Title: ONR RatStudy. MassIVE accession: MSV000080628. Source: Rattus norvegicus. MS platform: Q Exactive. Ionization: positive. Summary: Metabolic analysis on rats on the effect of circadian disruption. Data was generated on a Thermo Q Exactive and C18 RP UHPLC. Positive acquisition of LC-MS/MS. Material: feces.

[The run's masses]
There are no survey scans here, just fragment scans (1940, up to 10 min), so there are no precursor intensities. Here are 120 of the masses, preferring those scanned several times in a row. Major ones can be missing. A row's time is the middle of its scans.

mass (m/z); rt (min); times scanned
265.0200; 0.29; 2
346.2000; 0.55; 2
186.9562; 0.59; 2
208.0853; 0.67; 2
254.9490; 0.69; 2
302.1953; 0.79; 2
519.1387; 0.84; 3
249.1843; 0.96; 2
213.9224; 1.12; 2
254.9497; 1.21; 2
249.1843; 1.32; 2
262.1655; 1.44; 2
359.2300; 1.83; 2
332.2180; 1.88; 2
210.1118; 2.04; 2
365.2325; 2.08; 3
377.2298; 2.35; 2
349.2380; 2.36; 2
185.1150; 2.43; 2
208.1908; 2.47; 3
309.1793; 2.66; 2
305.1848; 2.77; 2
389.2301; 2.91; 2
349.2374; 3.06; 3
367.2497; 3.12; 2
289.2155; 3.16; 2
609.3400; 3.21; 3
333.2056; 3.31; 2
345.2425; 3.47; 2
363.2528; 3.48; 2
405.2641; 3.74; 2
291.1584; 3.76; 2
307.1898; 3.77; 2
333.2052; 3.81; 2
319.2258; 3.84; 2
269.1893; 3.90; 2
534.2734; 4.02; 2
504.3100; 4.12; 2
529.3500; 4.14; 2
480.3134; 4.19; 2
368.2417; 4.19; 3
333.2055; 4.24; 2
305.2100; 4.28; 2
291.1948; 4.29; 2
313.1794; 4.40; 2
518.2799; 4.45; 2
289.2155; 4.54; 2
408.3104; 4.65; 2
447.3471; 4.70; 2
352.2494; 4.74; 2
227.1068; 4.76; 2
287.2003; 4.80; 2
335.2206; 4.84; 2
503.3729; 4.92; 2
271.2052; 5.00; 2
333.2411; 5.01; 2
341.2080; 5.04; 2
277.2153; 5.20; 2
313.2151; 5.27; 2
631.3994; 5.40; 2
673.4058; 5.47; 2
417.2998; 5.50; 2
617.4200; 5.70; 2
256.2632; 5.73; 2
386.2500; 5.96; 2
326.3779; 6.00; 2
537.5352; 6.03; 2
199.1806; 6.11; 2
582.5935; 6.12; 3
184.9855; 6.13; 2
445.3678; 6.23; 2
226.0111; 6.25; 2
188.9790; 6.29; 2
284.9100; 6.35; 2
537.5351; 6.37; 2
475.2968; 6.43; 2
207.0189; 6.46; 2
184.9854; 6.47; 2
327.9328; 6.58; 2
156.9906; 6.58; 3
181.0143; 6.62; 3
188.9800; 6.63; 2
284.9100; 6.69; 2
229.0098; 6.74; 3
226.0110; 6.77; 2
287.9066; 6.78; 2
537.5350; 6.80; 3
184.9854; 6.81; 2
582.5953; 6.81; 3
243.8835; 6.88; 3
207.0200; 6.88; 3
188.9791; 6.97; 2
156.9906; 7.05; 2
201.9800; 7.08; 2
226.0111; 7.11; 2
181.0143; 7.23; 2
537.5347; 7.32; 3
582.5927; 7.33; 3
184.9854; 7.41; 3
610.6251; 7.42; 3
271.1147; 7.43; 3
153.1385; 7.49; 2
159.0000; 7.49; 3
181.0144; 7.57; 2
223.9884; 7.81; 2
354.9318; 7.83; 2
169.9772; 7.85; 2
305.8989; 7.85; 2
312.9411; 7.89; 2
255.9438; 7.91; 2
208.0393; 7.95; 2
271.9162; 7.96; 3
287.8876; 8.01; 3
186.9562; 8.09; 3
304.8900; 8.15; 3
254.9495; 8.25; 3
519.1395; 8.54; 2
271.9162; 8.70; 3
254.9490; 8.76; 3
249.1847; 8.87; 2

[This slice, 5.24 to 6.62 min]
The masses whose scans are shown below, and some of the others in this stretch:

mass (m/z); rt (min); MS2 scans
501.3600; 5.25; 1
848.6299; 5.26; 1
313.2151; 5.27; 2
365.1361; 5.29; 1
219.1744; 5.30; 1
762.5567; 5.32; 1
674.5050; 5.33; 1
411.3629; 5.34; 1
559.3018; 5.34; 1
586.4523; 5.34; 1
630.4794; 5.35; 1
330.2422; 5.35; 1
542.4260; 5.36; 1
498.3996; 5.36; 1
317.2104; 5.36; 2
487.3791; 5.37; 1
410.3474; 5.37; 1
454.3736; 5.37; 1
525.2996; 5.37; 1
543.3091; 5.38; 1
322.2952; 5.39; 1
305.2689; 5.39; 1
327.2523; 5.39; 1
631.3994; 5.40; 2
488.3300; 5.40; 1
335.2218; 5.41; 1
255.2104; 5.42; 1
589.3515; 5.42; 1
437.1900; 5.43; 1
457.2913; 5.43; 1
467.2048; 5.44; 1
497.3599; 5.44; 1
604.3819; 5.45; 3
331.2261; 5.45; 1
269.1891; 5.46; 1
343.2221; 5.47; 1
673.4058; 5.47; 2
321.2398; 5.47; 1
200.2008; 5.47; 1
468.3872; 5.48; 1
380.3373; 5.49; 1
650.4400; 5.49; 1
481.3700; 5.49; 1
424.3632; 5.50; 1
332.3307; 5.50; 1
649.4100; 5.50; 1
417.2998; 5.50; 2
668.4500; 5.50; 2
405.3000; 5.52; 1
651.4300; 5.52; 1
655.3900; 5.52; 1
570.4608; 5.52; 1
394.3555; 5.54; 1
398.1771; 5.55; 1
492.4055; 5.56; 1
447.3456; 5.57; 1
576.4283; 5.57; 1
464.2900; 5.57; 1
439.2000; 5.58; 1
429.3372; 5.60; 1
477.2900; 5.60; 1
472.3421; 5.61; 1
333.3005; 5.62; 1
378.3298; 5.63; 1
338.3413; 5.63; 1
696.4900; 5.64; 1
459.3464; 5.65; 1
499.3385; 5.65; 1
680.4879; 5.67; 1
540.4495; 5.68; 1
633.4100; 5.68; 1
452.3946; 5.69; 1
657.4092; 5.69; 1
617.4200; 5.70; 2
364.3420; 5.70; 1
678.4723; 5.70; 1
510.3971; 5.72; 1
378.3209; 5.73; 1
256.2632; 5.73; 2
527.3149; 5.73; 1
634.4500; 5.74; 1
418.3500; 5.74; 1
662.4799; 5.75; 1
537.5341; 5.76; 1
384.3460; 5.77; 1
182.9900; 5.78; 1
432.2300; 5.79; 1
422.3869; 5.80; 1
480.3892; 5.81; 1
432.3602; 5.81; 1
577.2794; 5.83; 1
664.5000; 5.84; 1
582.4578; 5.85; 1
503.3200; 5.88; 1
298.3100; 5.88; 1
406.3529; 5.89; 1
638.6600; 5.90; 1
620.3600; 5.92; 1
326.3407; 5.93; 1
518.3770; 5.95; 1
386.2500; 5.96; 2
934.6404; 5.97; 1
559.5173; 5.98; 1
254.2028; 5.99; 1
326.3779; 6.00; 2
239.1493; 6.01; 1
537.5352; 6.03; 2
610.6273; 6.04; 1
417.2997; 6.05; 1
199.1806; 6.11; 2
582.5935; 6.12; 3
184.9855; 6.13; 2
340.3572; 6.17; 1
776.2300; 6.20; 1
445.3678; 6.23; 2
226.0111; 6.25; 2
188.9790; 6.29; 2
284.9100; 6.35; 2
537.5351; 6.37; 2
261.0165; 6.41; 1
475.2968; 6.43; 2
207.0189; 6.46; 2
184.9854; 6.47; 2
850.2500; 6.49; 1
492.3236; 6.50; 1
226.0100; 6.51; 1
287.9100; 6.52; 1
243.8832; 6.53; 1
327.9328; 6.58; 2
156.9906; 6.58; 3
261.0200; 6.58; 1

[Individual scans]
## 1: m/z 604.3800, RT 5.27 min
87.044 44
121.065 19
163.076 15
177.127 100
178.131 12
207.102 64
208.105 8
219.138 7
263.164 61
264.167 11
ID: Likely Cc1cc(CCC(=O)OCCOCCOCCOC(=O)CCc2cc(C)c(O)c(C(C)(C)C)c2)cc(C(C)(C)C)c1O (C34H50O8, [M+NH4]+). Estimated probability 0.85.
Chance of each structure for C34H50O8 [M+NH4]+: Cc1cc(CCC(=O)OCCOCCOCCOC(=O)CCc2cc(C)c(O)c(C(C)(C)C)c2)cc(C(C)(C)C)c1O: 85%; other: 15%
Peak formulas, by exact mass: 87.044 = C4H7O2+; 121.065 = C8H9O+; 163.076 = C10H11O2+; 177.127 = C12H17O+ (*Cc1cc(C)c(O)c(C(C)(C)C)c1); 207.102 = C12H15O3+; 219.138 = C14H19O2+ (*C(=O)CCc1cc(C)c(O)c(C(C)(C)C)c1); 263.164 = C16H23O3+ (*CCOC(=O)CCc1cc(C)c(O)c(C(C)(C)C)c1)

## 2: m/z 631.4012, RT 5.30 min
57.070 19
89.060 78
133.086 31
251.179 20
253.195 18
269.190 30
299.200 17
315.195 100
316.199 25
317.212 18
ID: Fragments with one fitting formula: 89.060 C4H9O2+, 57.070 C4H9+.

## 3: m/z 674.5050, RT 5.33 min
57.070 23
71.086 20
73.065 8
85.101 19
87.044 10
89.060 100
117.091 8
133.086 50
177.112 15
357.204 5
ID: Tentatively CCCCCCCCCCCOCCOCCOCCOCCOCCOCCOCCOCCOCCOCCOCCO or a related isomer (C33H68O12, [M+NH4]+). Estimated probability 0.65.
Peak formulas, by exact mass: 57.070 = C4H9+; 71.086 = C5H11+; 73.065 = C4H9O+; 85.101 = C6H13+; 87.044 = C4H7O2+; 89.060 = C4H9O2+; 117.091 = C6H13O2+; 133.086 = C6H13O3+; 177.112 = C8H17O4+; 357.204 = C22H29O4+

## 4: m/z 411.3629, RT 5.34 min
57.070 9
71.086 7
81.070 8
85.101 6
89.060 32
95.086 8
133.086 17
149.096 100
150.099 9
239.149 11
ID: Fragments with one fitting formula: 95.086 C7H11+, 89.060 C4H9O2+, 85.101 C6H13+, 81.070 C6H9+, 71.086 C5H11+, 57.070 C4H9+.

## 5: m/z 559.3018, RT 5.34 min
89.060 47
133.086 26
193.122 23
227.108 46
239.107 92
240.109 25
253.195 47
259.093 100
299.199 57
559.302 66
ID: Fragments with one fitting formula: 89.060 C4H9O2+.

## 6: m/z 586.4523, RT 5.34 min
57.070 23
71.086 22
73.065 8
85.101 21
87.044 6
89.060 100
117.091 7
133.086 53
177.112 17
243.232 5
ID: Tentatively CCCCCCCCCCCOCCOCCOCCOCCOCCOCCOCCOCCOCCO or a related isomer (C29H60O10, [M+NH4]+). Estimated probability 0.52.
Peak formulas, by exact mass: 57.070 = C4H9+; 71.086 = C5H11+; 73.065 = C4H9O+; 85.101 = C6H13+; 87.044 = C4H7O2+; 89.060 = C4H9O2+; 117.091 = C6H13O2+; 133.086 = C6H13O3+; 177.112 = C8H17O4+; 243.232 = C15H31O2+

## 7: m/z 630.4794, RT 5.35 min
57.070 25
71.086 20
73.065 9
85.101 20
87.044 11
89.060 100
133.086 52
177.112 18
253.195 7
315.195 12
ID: Tentatively CCCCCCCCCCCOCCOCCOCCOCCOCCOCCOCCOCCOCCOCCO or a related isomer (C31H64O11, [M+NH4]+). Estimated probability 0.58.
Peak formulas, by exact mass: 57.070 = C4H9+; 71.086 = C5H11+; 73.065 = C4H9O+; 85.101 = C6H13+; 87.044 = C4H7O2+; 89.060 = C4H9O2+; 133.086 = C6H13O3+; 177.112 = C8H17O4+; 253.195 = C19H25+; 315.195 = C20H27O3+

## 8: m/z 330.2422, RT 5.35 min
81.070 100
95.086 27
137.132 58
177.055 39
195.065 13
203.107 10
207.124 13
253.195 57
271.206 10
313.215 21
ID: Ion formula probably C21H32NO2+. Another ion of the same compound would help confirm this. Estimated probability 0.72.
Peak formulas, by exact mass: 81.070 = C6H9+; 95.086 = C7H11+; 137.132 = C10H17+; 203.107 = C13H15O2+; 207.124 = C12H17NO2+•; 253.195 = C19H25+ (C2H7NO2 lost); 271.206 = C19H27O+ (C2H5NO lost); 313.215 = C21H29O2+ (NH3 lost)

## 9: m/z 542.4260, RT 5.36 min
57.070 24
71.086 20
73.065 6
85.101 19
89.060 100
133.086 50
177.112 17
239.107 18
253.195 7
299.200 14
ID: Tentatively CCCCCCCCCCCOCCOCCOCCOCCOCCOCCOCCOCCO or a related isomer (C27H56O9, [M+NH4]+). Estimated probability 0.58.
Peak formulas, by exact mass: 57.070 = C4H9+; 71.086 = C5H11+; 73.065 = C4H9O+; 85.101 = C6H13+; 89.060 = C4H9O2+; 133.086 = C6H13O3+; 177.112 = C8H17O4+; 253.195 = C19H25+

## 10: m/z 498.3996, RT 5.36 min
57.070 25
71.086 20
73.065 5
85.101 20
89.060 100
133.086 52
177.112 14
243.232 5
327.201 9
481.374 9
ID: Tentatively CCCCCCCCCCCOCCOCCOCCOCCOCCOCCOCCO or a related isomer (C25H52O8, [M+NH4]+). Estimated probability 0.52.
Peak formulas, by exact mass: 57.070 = C4H9+; 71.086 = C5H11+; 73.065 = C4H9O+; 85.101 = C6H13+; 89.060 = C4H9O2+; 133.086 = C6H13O3+; 177.112 = C8H17O4+; 243.232 = C15H31O2+; 327.201 = C14H31O8+; 481.374 = C25H53O8+ (NH3 lost)

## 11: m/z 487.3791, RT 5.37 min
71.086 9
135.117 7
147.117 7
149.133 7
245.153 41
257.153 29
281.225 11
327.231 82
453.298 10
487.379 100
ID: Ion formula probably C31H51O4+. This scan alone may not settle the call. Estimated probability 0.76.
Peak formulas, by exact mass: 71.086 = C5H11+; 135.117 = C10H15+; 147.117 = C11H15+; 149.133 = C11H17+; 245.153 = C16H21O2+; 257.153 = C17H21O2+; 281.225 = C21H29+; 327.231 = C22H31O2+; 487.379 = precursor

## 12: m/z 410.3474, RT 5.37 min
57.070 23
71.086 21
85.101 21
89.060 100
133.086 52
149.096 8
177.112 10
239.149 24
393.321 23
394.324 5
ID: Tentatively 2-[2-[2-[2-(2-undecoxyethoxy)ethoxy]ethoxy]ethoxy]ethanol, CCCCCCCCCCCOCCOCCOCCOCCOCCO or a related isomer (C21H44O6, [M+NH4]+). Estimated probability 0.57. Likely class: Organooxygen compounds.
Peak formulas, by exact mass: 57.070 = C4H9+; 71.086 = C5H11+; 85.101 = C6H13+; 149.096 = C10H13O+; 239.149 = C10H23O6+; 393.321 = C21H45O6+ (NH3 lost)

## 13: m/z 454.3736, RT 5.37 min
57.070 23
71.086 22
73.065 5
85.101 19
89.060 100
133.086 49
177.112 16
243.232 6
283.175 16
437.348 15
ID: Tentatively CCCCCCCCCCCOCCOCCOCCOCCOCCOCCO or a related isomer (C23H48O7, [M+NH4]+). Estimated probability 0.66.
Peak formulas, by exact mass: 57.070 = C4H9+; 71.086 = C5H11+; 73.065 = C4H9O+; 85.101 = C6H13+; 89.060 = C4H9O2+; 133.086 = C6H13O3+; 177.112 = C8H17O4+; 243.232 = C15H31O2+; 283.175 = C12H27O7+; 437.348 = C23H49O7+ (NH3 lost)

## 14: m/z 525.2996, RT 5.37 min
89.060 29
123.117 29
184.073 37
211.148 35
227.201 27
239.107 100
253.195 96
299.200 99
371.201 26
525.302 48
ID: Tentative formulas, best first: C27H45N2O6S+ 0.66; C23H45N2O11+ 0.13. Top candidate: [M+H]+ of C27H44N2O6S. If C27H45N2O6S+: peaks explained: 371.201 C18H31N2O4S+, 299.200 C20H27O2+, 253.195 C19H25+, 227.201 C14H27O2+, 211.148 C16H19+, 123.117 C9H15+.

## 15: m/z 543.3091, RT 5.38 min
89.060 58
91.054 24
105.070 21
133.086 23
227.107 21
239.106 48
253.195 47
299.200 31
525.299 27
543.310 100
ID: Precursor loses H2O to 525.299. Fragments with one fitting formula: 105.070 C8H9+, 91.054 C7H7+, 89.060 C4H9O2+. Tentative formulas, best first: C27H47N2O7S+ 0.32.

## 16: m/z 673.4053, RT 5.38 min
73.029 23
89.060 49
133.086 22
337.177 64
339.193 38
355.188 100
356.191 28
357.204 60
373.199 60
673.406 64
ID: Ion formula probably C40H58NaO7+. Another ion of the same compound would help confirm this. Estimated probability 0.68.
Peak formulas, by exact mass: 73.029 = C3H5O2+; 337.177 = C20H26NaO3+; 339.193 = C20H28NaO3+; 673.406 = precursor

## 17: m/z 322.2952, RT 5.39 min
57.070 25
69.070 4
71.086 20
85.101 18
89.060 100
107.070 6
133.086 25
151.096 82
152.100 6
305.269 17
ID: [M+NH4]+ of C17H36O4; probably 2-[2-(2-undecoxyethoxy)ethoxy]ethanol, CCCCCCCCCCCOCCOCCOCCO or a near isomer. Estimated probability 0.71.
Peak formulas, by exact mass: 57.070 = C4H9+; 69.070 = C5H9+; 71.086 = C5H11+; 85.101 = C6H13+; 107.070 = C4H11O3+; 151.096 = C6H15O4+; 305.269 = C17H37O4+ (NH3 lost)

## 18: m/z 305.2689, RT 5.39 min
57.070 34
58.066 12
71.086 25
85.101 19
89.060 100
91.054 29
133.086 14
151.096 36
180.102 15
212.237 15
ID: Elutes with scan 17, and together they fit one molecule, C17H36O4, as [M+NH4]+ there and [M+H]+ here. Tentatively 2-[2-(2-undecoxyethoxy)ethoxy]ethanol, CCCCCCCCCCCOCCOCCOCCO or a related isomer (C17H36O4, [M+H]+). Estimated probability 0.60.
Peak formulas, by exact mass: 57.070 = C4H9+; 71.086 = C5H11+; 85.101 = C6H13+; 91.054 = C7H7+; 151.096 = C6H15O4+

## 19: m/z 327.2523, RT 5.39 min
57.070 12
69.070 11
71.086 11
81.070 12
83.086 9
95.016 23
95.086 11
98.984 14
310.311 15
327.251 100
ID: Appears at about the same time as scan 17, and the two masses fit one molecule, C17H36O4, as [M+NH4]+ there and [M+Na]+ here. The ion is then C17H36NaO4+.
Peak formulas, by exact mass: 57.070 = C4H9+; 69.070 = C5H9+; 71.086 = C5H11+; 81.070 = C6H9+; 83.086 = C6H11+; 95.086 = C7H11+; 327.251 = precursor

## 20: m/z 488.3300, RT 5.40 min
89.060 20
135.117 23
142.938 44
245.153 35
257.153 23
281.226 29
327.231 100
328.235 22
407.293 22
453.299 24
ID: Fragments with one fitting formula: 135.117 C10H15+, 89.060 C4H9O2+.

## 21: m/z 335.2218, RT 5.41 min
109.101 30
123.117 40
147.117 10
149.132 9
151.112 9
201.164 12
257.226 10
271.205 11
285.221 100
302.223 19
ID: Ion C20H31O4+, likely [M+H]+ of C20H30O4; structure open.

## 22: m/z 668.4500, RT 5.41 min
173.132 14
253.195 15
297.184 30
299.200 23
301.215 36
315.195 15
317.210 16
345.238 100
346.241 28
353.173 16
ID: Ion formula probably C40H62NO7+. This scan alone may not settle the call. Estimated probability 0.59.
Peak formulas, by exact mass: 173.132 = C13H17+; 253.195 = C19H25+; 297.184 = C20H25O2+; 299.200 = C20H27O2+; 301.215 = C20H29O2+; 315.195 = C20H27O3+; 317.210 = C20H29O3+; 353.173 = C22H25O4+

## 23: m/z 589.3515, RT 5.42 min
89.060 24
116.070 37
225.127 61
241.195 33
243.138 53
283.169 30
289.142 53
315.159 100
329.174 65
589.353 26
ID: Fragments with one fitting formula: 116.070 C5H10NO2+, 89.060 C4H9O2+. Tentative formulas, best first: C29H53N2O8S+ 0.15; C32H49N2O8+ 0.12.

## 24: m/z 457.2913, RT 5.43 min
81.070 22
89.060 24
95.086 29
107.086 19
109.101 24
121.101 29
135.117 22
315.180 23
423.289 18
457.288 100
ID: Fragments with one fitting formula: 135.117 C10H15+, 121.101 C9H13+, 109.101 C8H13+, 107.086 C8H11+, 95.086 C7H11+, 89.060 C4H9O2+, 81.070 C6H9+. Tentative formulas, best first: C23H41N2O7+ 0.40.

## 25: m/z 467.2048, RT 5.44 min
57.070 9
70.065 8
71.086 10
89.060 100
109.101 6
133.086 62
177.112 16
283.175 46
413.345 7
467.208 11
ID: Ion formula probably C25H32NaO7+. Another ion of the same compound would help confirm this. Estimated probability 0.65.
Peak formulas, by exact mass: 57.070 = C4H9+; 71.086 = C5H11+; 109.101 = C8H13+; 467.208 = precursor

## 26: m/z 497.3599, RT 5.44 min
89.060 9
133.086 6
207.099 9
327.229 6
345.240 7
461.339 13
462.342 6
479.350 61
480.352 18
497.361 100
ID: Ion formula probably C30H50NaO4+. Estimated probability 0.70.
Chance of each structure for C30H50O4 [M+Na]+: CC(C)=CCCC(C)=CCCC(C)=CCCC=C(C)CCC=C(C)CCC=C(CO)C(O)(O)O: 9%; CC(C)=CCCC(C)=CC(O)CC(C)=CCCC1(C)C(CCCO)C(=C(C)C=O)CCC1(C)O: 8%; CC(C)=CCCC(C)=CC(OC1(O)CC2CCC1(C)C2(C)C)OC1(O)CC2CCC1(C)C2(C)C: 3%; other: 80%
Peak formulas, by exact mass: 207.099 = C10H16NaO3+; 327.229 = C20H32NaO2+; 345.240 = C20H34NaO3+; 479.350 = C30H48NaO3+ (H2O lost); 497.361 = precursor

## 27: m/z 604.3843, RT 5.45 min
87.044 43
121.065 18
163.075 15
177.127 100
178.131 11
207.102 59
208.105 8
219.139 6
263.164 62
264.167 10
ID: Likely Cc1cc(CCC(=O)OCCOCCOCCOC(=O)CCc2cc(C)c(O)c(C(C)(C)C)c2)cc(C(C)(C)C)c1O (C34H50O8, [M+NH4]+). Estimated probability 0.85. Likely class: Benzene and substituted derivatives.
Chance of each structure for C34H50O8 [M+NH4]+: Cc1cc(CCC(=O)OCCOCCOCCOC(=O)CCc2cc(C)c(O)c(C(C)(C)C)c2)cc(C(C)(C)C)c1O: 85%; other: 15%
Peak formulas, by exact mass: 87.044 = C4H7O2+; 121.065 = C8H9O+; 163.075 = C10H11O2+; 177.127 = C12H17O+ (*Cc1cc(C)c(O)c(C(C)(C)C)c1); 207.102 = C12H15O3+; 219.139 = C14H19O2+ (*C(=O)CCc1cc(C)c(O)c(C(C)(C)C)c1); 263.164 = C16H23O3+ (*CCOC(=O)CCc1cc(C)c(O)c(C(C)(C)C)c1)

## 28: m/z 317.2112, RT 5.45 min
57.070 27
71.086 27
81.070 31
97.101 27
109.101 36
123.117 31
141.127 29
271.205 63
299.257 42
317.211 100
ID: Ion C20H29O3+, likely [M+H]+ of C20H28O3; structure open. Estimated probability 0.82.
Chance of each structure: C=C1C(=O)C23CCC1CC2C1(C)CCCC(C)(C(=O)O)C1CC3 as [M+H]+: 6%; CC(C)C1(O)C=C2C(=O)CC3C(C)(C(=O)O)CCCC3(C)C2CC1 as [M+H-H2O]+: 4%; C=C1C(=O)C23CCC4C(C)(C(=O)O)CCCC4(C)C2CCC1C3 as [M+H]+: 3%; other: 87%
Peak formulas, by exact mass: 57.070 = C4H9+; 71.086 = C5H11+; 81.070 = C6H9+; 97.101 = C7H13+; 109.101 = C8H13+; 123.117 = C9H15+; 141.127 = C9H17O+; 271.205 = C19H27O+ (CH2O2 lost); 317.211 = precursor

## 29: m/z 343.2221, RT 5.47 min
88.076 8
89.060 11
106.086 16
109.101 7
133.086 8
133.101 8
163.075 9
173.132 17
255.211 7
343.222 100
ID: Appears at about the same time as scan 17, and the two masses fit one molecule, C17H36O4, as [M+NH4]+ there and [M+K]+ here. From this scan alone: Ion formula probably C20H32NaO3+. Another ion of the same compound would help confirm this. Estimated probability 0.63.
Peak formulas, by exact mass: 109.101 = C8H13+; 133.101 = C10H13+; 163.075 = C10H11O2+; 173.132 = C13H17+; 255.211 = C19H27+; 343.222 = precursor

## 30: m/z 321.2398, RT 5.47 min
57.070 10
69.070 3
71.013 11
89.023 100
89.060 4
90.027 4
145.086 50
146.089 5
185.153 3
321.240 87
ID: Ion formula probably C20H33O3+. This scan alone may not settle the call. Estimated probability 0.63.
Peak formulas, by exact mass: 57.070 = C4H9+; 71.013 = C3H3O2+; 89.023 = C3H5O3+; 145.086 = C7H13O3+; 321.240 = precursor

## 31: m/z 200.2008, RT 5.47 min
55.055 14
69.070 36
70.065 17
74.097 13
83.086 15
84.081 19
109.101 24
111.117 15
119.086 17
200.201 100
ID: Ion C12H26NO+, likely [M+H]+ of C12H25NO; structure open. This scan alone may not settle the call. Estimated probability 0.77.
Peak formulas, by exact mass: 55.055 = C4H7+; 69.070 = C5H9+; 70.065 = C4H8N+; 74.097 = C4H12N+; 83.086 = C6H11+; 84.081 = C5H10N+; 109.101 = C8H13+; 111.117 = C8H15+ (C4H11NO lost); 200.201 = precursor

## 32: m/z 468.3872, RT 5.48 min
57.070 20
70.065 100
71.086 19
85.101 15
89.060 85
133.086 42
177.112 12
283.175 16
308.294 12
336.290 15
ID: Ion formula probably C24H54NO7+. This scan alone may not settle the call. Estimated probability 0.81.
Peak formulas, by exact mass: 57.070 = C4H9+; 71.086 = C5H11+; 85.101 = C6H13+; 283.175 = C12H27O7+; 336.290 = C21H38NO2+

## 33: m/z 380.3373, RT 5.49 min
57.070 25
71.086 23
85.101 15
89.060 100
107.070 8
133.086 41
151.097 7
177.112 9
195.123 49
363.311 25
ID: [M+NH4]+ of C20H42O5; probably 3,6,9,12-Tetraoxatetracosan-1-ol, CCCCCCCCCCCCOCCOCCOCCOCCO or a near isomer. Estimated probability 0.75.
Peak formulas, by exact mass: 57.070 = C4H9+; 71.086 = C5H11+; 85.101 = C6H13+; 107.070 = C4H11O3+; 151.097 = C6H15O4+; 195.123 = C8H19O5+; 363.311 = C20H43O5+ (NH3 lost)

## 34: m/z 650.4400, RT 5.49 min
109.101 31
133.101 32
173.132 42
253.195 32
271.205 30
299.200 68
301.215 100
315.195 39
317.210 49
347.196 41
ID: Ion formula probably C40H60NO6+. Estimated probability 0.57.
Peak formulas, by exact mass: 109.101 = C8H13+; 133.101 = C10H13+; 173.132 = C13H17+; 253.195 = C19H25+; 271.205 = C19H27O+; 299.200 = C20H27O2+; 301.215 = C20H29O2+; 315.195 = C20H27O3+; 317.210 = C20H29O3+

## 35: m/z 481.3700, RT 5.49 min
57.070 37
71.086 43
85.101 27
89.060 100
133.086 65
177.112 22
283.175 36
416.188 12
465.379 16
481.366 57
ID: Fragments with one fitting formula: 89.060 C4H9O2+, 85.101 C6H13+, 71.086 C5H11+, 57.070 C4H9+. Tentative formulas, best first: C25H53O8+ 0.09.

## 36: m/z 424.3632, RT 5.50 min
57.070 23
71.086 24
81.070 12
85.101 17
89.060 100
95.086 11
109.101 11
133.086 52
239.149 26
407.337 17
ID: Tentatively Laureth-5, CCCCCCCCCCCCOCCOCCOCCOCCOCCO or a related isomer (C22H46O6, [M+NH4]+). Estimated probability 0.66.
Peak formulas, by exact mass: 57.070 = C4H9+; 71.086 = C5H11+; 81.070 = C6H9+; 85.101 = C6H13+; 95.086 = C7H11+; 109.101 = C8H13+; 239.149 = C10H23O6+; 407.337 = C22H47O6+ (NH3 lost)

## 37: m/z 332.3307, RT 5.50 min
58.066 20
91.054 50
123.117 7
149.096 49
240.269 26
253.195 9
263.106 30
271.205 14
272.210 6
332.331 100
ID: Composition C23H42N+; not identified further. This scan alone may not settle the call.

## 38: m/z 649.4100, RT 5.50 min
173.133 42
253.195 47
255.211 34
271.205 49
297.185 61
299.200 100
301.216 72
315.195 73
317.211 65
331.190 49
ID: Fragments with one fitting formula: 173.133 C13H17+.

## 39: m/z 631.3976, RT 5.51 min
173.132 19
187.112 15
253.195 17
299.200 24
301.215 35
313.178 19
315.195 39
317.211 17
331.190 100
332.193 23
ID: Fragments with one fitting formula: 173.132 C13H17+. Tentative formulas, best first: C40H55O6+ 0.27.

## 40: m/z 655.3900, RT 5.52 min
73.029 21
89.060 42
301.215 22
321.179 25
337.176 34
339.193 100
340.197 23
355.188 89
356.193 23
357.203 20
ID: Ion formula probably C35H61O7P2+. This scan alone may not settle the call.

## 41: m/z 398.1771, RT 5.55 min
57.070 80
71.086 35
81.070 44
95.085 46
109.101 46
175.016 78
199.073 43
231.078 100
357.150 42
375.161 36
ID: Fragments with one fitting formula: 109.101 C8H13+, 95.085 C7H11+, 81.070 C6H9+, 71.086 C5H11+, 57.070 C4H9+.

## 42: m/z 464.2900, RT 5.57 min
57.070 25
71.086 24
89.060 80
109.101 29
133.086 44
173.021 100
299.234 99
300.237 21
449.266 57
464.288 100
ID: Fragments with one fitting formula: 109.101 C8H13+, 89.060 C4H9O2+, 71.086 C5H11+, 57.070 C4H9+.

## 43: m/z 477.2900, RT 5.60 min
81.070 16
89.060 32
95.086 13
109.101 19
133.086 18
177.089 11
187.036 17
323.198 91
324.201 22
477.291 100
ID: Fragments with one fitting formula: 109.101 C8H13+, 95.086 C7H11+, 89.060 C4H9O2+, 81.070 C6H9+.

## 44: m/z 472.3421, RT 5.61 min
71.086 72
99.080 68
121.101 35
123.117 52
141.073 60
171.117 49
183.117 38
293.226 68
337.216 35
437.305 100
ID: Ion formula probably C29H46NO4+. Estimated probability 0.53.
Peak formulas, by exact mass: 71.086 = C5H11+; 99.080 = C6H11O+; 121.101 = C9H13+; 123.117 = C9H15+; 171.117 = C13H15+; 183.117 = C14H15+; 293.226 = C22H29+; 437.305 = C29H41O3+ (H2O + NH3 lost)

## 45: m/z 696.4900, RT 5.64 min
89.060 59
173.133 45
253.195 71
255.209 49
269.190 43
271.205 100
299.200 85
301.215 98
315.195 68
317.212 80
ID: Fragments with one fitting formula: 173.133 C13H17+, 89.060 C4H9O2+. Tentative formulas, best first: C35H70NO12+ 0.15.

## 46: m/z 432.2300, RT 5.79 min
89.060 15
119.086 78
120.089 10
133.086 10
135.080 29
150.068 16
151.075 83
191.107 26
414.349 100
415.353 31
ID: Fragments with one fitting formula: 119.086 C9H11+, 89.060 C4H9O2+.

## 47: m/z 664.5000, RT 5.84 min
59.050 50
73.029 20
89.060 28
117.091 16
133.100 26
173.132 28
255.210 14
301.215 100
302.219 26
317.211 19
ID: Ion formula probably C33H71NNaO10+. Another ion of the same compound would help confirm this. Estimated probability 0.51.
Peak formulas, by exact mass: 59.050 = C3H7O+; 73.029 = C3H5O2+; 89.060 = C4H9O2+; 117.091 = C6H13O2+; 133.100 = C10H13+; 173.132 = C13H17+; 255.210 = C19H27+

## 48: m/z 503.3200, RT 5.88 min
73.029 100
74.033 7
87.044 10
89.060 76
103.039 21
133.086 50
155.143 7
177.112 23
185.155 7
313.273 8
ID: Fragments with one fitting formula: 103.039 C4H7O3+, 89.060 C4H9O2+, 87.044 C4H7O2+, 73.029 C3H5O2+. Tentative formulas, best first: C26H47O9+ 0.40.

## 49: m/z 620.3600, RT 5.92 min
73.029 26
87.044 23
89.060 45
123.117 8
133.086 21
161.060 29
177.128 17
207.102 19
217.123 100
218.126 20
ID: Fragments with one fitting formula: 123.117 C9H15+, 89.060 C4H9O2+, 87.044 C4H7O2+, 73.029 C3H5O2+.

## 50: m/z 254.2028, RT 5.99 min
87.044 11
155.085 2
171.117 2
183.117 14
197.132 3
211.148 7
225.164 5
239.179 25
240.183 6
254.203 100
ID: Not annotated.

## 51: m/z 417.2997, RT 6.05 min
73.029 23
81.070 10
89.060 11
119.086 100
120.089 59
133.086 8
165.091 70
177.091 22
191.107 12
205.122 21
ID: Ion C26H41O4+, likely [M+H]+ of C26H40O4; structure open. Estimated probability 0.72.
Chance of each structure for C26H40O4 [M+H]+: CC(=CCCCCC(C)C(=O)O)CCCC1(C)CCc2c(C)c(O)c(C)c(C)c2O1: 4%; CC(C)=CCCC(C)=CCOCCOCC1(C)CCc2c(C)c(O)c(C)c(C)c2O1: 3%; CC(=CCCC(C)CCCC1(C)CCc2c(C)c(O)c(C)c(C)c2O1)CCC(=O)O (in silico): 3%; other: 90%
Peak formulas, by exact mass: 73.029 = C3H5O2+; 81.070 = C6H9+; 119.086 = C9H11+; 165.091 = C10H13O2+; 177.091 = C11H13O2+; 191.107 = C12H15O2+; 205.122 = C13H17O2+

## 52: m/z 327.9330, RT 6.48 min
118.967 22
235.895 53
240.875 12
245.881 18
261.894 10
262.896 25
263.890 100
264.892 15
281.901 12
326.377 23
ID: Reads as inorganic or metal-containing ion. Estimated probability 0.80.

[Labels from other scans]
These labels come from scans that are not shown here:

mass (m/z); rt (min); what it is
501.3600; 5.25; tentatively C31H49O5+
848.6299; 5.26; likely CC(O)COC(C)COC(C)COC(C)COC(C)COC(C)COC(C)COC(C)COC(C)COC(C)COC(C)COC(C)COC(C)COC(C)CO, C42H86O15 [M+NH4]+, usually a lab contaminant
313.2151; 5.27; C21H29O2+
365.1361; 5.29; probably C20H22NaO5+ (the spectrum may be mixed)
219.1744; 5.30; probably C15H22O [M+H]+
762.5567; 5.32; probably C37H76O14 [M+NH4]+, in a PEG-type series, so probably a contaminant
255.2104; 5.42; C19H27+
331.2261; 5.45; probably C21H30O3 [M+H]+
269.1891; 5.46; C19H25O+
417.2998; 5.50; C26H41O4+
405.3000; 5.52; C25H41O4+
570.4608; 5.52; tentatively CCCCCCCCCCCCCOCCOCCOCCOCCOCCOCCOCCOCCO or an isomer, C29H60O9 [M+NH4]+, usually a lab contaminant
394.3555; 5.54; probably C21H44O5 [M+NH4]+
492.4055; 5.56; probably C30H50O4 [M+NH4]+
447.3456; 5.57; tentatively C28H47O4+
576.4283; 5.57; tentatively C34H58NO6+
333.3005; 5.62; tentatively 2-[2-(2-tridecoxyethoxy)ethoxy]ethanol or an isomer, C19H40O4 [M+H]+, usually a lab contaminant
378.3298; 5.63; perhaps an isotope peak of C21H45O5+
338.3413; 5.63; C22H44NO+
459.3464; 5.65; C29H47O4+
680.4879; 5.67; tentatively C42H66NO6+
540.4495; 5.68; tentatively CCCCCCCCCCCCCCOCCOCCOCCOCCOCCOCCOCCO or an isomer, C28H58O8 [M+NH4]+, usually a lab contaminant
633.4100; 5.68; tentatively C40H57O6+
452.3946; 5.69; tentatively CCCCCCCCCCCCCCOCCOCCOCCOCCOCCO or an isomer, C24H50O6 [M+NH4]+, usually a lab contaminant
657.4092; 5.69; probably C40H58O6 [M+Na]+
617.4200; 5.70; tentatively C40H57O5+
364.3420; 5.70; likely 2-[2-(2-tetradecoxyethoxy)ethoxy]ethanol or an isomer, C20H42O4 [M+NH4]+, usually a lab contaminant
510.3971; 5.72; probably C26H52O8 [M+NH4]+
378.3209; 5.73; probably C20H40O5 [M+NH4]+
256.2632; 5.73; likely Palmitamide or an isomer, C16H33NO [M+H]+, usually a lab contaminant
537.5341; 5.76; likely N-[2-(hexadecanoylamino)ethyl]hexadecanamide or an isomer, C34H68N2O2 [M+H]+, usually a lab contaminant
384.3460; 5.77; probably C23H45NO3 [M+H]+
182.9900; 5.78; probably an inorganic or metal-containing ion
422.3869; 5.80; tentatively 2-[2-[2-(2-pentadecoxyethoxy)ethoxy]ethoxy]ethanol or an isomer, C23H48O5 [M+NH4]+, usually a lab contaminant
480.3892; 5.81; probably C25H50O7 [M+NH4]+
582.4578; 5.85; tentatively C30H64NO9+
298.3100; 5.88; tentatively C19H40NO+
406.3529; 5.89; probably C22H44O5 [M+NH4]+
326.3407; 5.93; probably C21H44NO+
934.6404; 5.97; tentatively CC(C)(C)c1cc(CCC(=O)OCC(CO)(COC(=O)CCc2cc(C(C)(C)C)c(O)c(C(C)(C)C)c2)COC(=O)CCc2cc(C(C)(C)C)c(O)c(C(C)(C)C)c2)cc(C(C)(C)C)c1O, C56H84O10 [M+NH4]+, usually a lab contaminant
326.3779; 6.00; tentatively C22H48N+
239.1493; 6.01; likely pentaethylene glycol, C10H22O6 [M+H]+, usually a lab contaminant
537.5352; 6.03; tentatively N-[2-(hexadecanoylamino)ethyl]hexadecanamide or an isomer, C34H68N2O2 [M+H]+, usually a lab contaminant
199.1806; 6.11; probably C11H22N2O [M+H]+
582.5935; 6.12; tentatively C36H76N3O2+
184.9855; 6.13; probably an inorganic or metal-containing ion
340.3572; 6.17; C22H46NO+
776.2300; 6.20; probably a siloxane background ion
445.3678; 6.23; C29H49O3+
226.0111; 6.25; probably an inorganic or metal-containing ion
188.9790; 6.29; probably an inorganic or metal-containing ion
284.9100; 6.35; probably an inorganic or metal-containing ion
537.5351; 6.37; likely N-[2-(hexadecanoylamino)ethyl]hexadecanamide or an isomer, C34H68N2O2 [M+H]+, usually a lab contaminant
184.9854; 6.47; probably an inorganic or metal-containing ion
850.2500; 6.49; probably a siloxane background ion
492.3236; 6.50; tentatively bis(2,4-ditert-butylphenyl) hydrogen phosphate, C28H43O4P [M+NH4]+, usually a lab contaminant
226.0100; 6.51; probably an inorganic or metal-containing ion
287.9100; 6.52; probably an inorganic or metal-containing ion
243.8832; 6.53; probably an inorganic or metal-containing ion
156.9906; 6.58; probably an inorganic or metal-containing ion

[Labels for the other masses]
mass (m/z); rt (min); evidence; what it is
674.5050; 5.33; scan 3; tentatively CCCCCCCCCCCOCCOCCOCCOCCOCCOCCOCCOCCOCCOCCOCCO or an isomer, C33H68O12 [M+NH4]+, usually a lab contaminant
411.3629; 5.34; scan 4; unassigned
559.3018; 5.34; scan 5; unassigned
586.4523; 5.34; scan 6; tentatively CCCCCCCCCCCOCCOCCOCCOCCOCCOCCOCCOCCOCCO or an isomer, C29H60O10 [M+NH4]+, usually a lab contaminant
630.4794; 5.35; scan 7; tentatively CCCCCCCCCCCOCCOCCOCCOCCOCCOCCOCCOCCOCCOCCO or an isomer, C31H64O11 [M+NH4]+, usually a lab contaminant
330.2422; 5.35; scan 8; tentatively C21H32NO2+
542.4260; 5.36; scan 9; tentatively CCCCCCCCCCCOCCOCCOCCOCCOCCOCCOCCOCCO or an isomer, C27H56O9 [M+NH4]+, usually a lab contaminant
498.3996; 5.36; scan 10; tentatively CCCCCCCCCCCOCCOCCOCCOCCOCCOCCOCCO or an isomer, C25H52O8 [M+NH4]+, usually a lab contaminant
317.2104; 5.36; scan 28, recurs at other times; probably C20H28O3 [M+H]+ (perhaps background, or a peak's tail)
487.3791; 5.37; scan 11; tentatively C31H51O4+
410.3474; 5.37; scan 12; tentatively 2-[2-[2-[2-(2-undecoxyethoxy)ethoxy]ethoxy]ethoxy]ethanol or an isomer, C21H44O6 [M+NH4]+, usually a lab contaminant
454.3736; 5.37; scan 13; tentatively CCCCCCCCCCCOCCOCCOCCOCCOCCOCCO or an isomer, C23H48O7 [M+NH4]+, usually a lab contaminant
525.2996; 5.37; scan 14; unassigned
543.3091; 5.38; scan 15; unassigned
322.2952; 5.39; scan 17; likely 2-[2-(2-undecoxyethoxy)ethoxy]ethanol or an isomer, C17H36O4 [M+NH4]+, usually a lab contaminant
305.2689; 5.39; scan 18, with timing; probably [M+H]+ of the molecule that gives 322.2952 (likely 2-[2-(2-undecoxyethoxy)ethoxy]ethanol or an isomer), usually a lab contaminant
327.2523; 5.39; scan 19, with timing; probably [M+Na]+ of the molecule that gives 322.2952 (likely 2-[2-(2-undecoxyethoxy)ethoxy]ethanol or an isomer), usually a lab contaminant
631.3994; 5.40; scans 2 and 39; unassigned
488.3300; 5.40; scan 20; unassigned
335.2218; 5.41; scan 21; probably C20H30O4 [M+H]+
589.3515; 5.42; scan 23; unassigned
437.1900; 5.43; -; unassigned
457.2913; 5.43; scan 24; unassigned
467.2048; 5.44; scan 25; tentatively C25H32NaO7+
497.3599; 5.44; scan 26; tentatively C30H50NaO4+
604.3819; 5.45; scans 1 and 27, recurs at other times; likely Cc1cc(CCC(=O)OCCOCCOCCOC(=O)CCc2cc(C)c(O)c(C(C)(C)C)c2)cc(C(C)(C)C)c1O, C34H50O8 [M+NH4]+, usually a lab contaminant (perhaps background, or a peak's tail)
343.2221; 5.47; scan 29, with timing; tentatively C20H32NaO3+, though it may just be [M+K]+ of the molecule that gives 322.2952 (likely 2-[2-(2-undecoxyethoxy)ethoxy]ethanol or an isomer), usually a lab contaminant
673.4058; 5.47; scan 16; tentatively C40H58NaO7+
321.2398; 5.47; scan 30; tentatively C20H33O3+
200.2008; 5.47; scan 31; probably C12H25NO [M+H]+
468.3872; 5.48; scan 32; tentatively C24H54NO7+
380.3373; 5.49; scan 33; likely 3,6,9,12-Tetraoxatetracosan-1-ol or an isomer, C20H42O5 [M+NH4]+, usually a lab contaminant
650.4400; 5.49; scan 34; tentatively C40H60NO6+
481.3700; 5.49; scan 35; unassigned
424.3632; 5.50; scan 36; tentatively Laureth-5 or an isomer, C22H46O6 [M+NH4]+, usually a lab contaminant
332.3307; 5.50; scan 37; probably C23H42N+
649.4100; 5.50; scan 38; unassigned
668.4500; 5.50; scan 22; tentatively C40H62NO7+
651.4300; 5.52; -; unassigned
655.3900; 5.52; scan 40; tentatively C35H61O7P2+
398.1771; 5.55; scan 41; unassigned
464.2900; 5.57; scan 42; unassigned
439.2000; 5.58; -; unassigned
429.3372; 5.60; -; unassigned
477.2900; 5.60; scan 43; unassigned
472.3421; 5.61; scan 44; tentatively C29H46NO4+
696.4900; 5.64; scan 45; unassigned
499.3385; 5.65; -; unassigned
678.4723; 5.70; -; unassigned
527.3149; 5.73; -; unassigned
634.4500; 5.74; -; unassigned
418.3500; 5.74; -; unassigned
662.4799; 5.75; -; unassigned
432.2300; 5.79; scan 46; unassigned
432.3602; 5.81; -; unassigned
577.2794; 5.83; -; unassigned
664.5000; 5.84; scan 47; tentatively C33H71NNaO10+
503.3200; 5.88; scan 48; unassigned
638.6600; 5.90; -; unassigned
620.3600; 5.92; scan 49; unassigned
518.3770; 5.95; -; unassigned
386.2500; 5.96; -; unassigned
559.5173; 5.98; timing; probably [M+Na]+ of the molecule that gives 537.5352 (tentatively N-[2-(hexadecanoylamino)ethyl]hexadecanamide or an isomer), usually a lab contaminant
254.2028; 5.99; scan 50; unassigned
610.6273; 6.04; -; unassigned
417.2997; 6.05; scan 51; probably C26H40O4 [M+H]+
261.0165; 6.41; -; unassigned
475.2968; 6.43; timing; probably [M+H]+ of the molecule that gives 492.3236 (C28H43O4P), usually a lab contaminant
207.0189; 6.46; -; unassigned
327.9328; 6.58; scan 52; probably an inorganic or metal-containing ion
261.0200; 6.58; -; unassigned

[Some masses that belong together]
- At 5.39 min, 3 masses probably come from one molecule, likely 2-[2-(2-undecoxyethoxy)ethoxy]ethanol or an isomer (C17H36O4), usually a lab contaminant: 322.2952 [M+NH4]+, 305.2689 [M+H]+ and 327.2523 [M+Na]+.
- At 6.03 min, 2 masses probably come from one molecule, tentatively N-[2-(hexadecanoylamino)ethyl]hexadecanamide or an isomer (C34H68N2O2), usually a lab contaminant: 537.5352 [M+H]+ and 559.5173 [M+Na]+.
- At 6.50 min, 2 masses probably come from one molecule, tentatively bis(2,4-ditert-butylphenyl) hydrogen phosphate (C28H43O4P), usually a lab contaminant: 492.3236 [M+NH4]+ and 475.2968 [M+H]+.